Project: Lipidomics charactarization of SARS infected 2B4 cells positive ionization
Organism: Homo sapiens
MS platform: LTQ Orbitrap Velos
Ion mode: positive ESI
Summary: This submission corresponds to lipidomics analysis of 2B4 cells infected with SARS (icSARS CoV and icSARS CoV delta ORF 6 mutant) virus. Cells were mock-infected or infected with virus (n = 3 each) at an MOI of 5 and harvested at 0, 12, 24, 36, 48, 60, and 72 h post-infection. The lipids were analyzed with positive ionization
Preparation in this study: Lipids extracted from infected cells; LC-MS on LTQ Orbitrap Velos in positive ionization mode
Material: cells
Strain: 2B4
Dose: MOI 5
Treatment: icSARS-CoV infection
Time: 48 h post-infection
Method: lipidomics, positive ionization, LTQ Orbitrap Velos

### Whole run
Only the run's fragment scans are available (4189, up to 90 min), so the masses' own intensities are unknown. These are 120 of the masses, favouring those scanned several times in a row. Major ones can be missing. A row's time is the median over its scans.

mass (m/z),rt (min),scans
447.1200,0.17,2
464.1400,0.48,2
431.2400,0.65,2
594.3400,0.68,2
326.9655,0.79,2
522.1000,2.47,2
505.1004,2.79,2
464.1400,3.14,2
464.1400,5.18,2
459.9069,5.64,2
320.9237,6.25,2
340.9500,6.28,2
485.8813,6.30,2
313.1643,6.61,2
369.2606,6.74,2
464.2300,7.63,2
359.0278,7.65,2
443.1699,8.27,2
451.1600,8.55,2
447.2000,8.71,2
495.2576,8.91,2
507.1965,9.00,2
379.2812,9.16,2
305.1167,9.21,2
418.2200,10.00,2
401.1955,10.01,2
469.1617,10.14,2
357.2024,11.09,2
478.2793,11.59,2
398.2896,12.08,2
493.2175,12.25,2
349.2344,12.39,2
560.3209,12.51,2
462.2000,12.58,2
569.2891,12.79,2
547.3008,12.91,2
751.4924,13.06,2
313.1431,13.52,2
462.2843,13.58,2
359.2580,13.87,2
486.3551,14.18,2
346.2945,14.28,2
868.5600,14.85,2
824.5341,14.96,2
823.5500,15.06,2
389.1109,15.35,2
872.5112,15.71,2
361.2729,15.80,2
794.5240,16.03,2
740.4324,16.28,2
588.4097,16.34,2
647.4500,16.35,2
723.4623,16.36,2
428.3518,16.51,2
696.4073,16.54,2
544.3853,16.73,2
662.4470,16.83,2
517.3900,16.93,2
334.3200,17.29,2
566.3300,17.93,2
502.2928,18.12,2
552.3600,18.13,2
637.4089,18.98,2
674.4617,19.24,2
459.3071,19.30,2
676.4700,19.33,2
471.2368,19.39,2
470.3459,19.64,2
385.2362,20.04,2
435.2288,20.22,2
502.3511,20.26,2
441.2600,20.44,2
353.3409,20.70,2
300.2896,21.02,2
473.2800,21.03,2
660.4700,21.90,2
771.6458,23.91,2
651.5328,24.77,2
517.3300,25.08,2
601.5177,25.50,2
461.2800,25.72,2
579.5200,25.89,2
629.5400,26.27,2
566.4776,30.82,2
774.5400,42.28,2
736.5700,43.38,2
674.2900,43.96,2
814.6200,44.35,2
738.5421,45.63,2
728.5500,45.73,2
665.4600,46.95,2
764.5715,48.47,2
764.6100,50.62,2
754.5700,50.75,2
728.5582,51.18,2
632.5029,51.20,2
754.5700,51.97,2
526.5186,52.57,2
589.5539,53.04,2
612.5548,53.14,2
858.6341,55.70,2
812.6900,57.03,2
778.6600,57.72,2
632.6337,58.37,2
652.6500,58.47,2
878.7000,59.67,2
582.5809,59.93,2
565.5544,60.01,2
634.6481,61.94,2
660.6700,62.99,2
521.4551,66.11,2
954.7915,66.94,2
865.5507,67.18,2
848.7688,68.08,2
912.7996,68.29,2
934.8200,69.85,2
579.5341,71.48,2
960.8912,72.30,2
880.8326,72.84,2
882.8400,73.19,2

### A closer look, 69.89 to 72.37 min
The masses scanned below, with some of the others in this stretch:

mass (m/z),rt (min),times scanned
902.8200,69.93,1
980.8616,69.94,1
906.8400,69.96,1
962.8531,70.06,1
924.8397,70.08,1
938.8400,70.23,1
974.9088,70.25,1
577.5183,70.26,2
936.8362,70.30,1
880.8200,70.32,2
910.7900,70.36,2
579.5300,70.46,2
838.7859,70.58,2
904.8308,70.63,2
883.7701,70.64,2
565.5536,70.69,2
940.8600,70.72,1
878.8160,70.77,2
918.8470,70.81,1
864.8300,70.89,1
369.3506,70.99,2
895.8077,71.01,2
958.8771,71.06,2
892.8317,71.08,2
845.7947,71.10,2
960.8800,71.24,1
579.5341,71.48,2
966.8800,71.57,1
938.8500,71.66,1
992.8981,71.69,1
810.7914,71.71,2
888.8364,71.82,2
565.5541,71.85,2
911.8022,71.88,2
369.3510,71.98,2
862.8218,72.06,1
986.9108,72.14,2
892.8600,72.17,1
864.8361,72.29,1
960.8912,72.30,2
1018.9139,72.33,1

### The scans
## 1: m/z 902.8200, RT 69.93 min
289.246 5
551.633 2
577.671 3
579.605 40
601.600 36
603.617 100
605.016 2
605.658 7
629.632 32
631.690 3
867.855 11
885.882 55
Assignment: The ion is C57H108NO6+.

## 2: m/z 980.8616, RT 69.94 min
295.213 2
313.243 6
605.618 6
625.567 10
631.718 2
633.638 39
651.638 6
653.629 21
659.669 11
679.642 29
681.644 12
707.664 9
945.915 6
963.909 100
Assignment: Ion formula probably C63H114NO6+.

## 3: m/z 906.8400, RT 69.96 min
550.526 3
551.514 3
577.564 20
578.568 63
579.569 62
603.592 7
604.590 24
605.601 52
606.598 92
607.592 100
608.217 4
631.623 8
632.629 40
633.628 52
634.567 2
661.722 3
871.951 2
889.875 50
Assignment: Ion formula probably C57H110NO6+. The selected precursor is its M+2 isotope peak.

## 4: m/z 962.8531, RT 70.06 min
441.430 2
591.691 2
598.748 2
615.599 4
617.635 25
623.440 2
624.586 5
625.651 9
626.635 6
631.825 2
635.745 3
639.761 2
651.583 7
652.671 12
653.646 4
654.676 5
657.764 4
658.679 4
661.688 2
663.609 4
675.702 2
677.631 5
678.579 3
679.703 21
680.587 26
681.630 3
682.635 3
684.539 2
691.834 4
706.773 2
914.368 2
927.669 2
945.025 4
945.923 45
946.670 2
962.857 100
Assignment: Ion formula probably C63H112NO5+. Another ion of the same compound would help confirm this.

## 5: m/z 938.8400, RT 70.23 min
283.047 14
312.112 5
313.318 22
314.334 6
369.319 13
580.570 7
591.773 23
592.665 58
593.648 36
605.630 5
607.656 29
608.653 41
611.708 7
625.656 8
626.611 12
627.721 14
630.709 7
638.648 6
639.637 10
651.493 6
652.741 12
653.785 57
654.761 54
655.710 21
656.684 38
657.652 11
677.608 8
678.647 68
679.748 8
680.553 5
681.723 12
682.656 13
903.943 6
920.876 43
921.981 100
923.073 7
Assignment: Ion formula probably C61H110NO5+. The selected precursor is its M+2 isotope peak.

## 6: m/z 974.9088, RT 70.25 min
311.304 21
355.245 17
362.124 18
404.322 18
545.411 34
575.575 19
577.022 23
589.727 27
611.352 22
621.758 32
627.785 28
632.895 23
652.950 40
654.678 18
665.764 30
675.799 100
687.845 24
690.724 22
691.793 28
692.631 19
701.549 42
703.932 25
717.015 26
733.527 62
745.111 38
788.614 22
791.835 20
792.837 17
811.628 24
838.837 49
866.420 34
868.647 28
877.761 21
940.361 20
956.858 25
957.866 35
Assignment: Ion formula probably C62H120NO6+.

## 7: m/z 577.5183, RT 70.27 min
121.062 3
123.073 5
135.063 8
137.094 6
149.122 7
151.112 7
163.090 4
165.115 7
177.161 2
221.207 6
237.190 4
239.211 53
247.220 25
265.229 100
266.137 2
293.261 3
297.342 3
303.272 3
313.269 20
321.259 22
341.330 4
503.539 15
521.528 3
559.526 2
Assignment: The ion is C37H69O4+. This scan alone may not settle the call. Much of the strong signal is not assigned to this ion.

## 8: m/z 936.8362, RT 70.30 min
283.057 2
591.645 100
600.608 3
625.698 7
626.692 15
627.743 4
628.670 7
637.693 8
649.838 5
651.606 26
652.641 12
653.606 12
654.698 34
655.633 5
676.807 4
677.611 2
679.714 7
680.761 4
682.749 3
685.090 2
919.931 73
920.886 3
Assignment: Ion formula probably C61H110NO5+.
Assigned peaks: 591.645: C41H83O+ | 651.606: C45H79O2+ | 652.641: C45H82NO+ | 653.606: C41H81O5+ | 679.714: C49H91+

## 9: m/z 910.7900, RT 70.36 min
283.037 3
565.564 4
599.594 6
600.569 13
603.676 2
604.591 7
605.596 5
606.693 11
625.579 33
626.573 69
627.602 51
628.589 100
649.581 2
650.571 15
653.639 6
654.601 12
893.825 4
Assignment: Ion formula probably C58H104NO6+. This scan alone may not settle the call.
Assigned peaks: 599.594: C38H79O4+ | 600.569: C40H74NO2+ | 606.693: C42H88N+ | 626.573: C38H76NO5+ | 628.589: C38H78NO5+ | 650.571: C40H76NO5+ | 654.601: C40H80NO5+

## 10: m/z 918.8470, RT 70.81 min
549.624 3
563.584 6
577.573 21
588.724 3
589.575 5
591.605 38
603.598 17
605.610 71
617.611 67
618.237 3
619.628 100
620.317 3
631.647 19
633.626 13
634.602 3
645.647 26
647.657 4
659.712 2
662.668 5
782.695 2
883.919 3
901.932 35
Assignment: The ion is C58H112NO6+. Class: Glycerolipids.
Assigned peaks: 591.605: C40H79O2+

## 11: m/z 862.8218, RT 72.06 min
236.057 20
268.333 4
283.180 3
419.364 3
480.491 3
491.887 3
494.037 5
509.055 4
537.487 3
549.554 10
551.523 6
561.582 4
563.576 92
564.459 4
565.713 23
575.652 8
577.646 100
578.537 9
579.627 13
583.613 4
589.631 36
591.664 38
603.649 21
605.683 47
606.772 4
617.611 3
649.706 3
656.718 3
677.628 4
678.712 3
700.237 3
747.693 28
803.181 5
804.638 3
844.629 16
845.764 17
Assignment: Ion formula probably C55H108NO5+. This scan alone may not settle the call.

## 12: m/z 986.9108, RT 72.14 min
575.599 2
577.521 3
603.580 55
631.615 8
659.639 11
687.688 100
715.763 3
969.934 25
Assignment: The ion is C63H120NO6+. This scan alone may not settle the call.

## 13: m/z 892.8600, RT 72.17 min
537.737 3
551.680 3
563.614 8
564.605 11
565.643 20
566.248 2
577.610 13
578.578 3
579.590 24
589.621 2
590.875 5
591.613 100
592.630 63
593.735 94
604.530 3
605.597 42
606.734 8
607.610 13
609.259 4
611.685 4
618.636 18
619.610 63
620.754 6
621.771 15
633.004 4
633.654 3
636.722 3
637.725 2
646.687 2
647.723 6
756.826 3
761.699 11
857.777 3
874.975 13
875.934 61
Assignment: Ion formula probably C57H112NO5+. The selected precursor is its M+2 isotope peak.

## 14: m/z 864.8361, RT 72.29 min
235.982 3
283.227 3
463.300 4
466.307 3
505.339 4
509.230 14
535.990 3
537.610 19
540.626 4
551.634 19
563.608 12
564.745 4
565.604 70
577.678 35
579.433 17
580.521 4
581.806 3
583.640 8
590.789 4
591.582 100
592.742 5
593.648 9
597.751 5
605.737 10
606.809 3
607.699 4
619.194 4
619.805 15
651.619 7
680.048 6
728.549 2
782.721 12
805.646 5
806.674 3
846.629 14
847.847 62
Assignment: Ion formula probably C55H110NO5+.

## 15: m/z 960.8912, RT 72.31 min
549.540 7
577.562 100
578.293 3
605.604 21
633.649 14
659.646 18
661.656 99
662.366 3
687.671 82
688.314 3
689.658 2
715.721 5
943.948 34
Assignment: The ion is C61H118NO6+. This scan alone may not settle the call.

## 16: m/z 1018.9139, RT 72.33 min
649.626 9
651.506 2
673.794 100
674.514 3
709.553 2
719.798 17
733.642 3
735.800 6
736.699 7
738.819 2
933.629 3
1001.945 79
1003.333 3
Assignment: Ion formula probably C67H120NO5+. Another ion of the same compound would help confirm this.

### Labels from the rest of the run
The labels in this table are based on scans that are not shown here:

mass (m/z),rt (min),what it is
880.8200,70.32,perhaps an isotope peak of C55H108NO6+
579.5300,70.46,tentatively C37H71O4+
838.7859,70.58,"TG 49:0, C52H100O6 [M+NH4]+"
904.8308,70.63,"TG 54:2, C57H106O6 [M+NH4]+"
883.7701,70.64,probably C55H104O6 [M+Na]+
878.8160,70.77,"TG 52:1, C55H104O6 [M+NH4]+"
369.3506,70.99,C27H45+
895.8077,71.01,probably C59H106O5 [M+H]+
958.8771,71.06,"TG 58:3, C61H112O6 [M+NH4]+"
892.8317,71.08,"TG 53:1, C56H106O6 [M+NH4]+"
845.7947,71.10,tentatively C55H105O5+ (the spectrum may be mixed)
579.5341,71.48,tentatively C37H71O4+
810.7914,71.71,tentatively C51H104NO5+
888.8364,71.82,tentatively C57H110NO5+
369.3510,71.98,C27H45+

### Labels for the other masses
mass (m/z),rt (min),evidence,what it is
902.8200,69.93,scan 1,probably C57H108NO6+
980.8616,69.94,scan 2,tentatively C63H114NO6+
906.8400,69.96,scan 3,perhaps an isotope peak of C57H110NO6+
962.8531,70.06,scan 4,tentatively C63H112NO5+
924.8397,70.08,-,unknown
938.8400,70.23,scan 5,perhaps an isotope peak of C61H110NO5+
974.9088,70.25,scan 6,tentatively C62H120NO6+
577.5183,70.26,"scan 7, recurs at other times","probably C37H69O4+ (the spectrum may be mixed) (perhaps background, or a peak's tail)"
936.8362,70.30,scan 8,tentatively C61H110NO5+
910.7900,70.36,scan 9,tentatively C58H104NO6+
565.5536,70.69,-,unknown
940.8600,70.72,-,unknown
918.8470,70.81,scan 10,C58H112NO6+
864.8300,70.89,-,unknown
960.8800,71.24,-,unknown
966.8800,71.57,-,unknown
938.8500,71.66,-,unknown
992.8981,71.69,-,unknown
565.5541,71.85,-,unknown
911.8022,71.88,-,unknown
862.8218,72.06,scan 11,tentatively C55H108NO5+
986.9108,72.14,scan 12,probably C63H120NO6+
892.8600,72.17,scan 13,perhaps an isotope peak of C57H112NO5+
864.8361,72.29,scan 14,tentatively C55H110NO5+
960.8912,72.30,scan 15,probably C61H118NO6+
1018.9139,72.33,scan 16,tentatively C67H120NO5+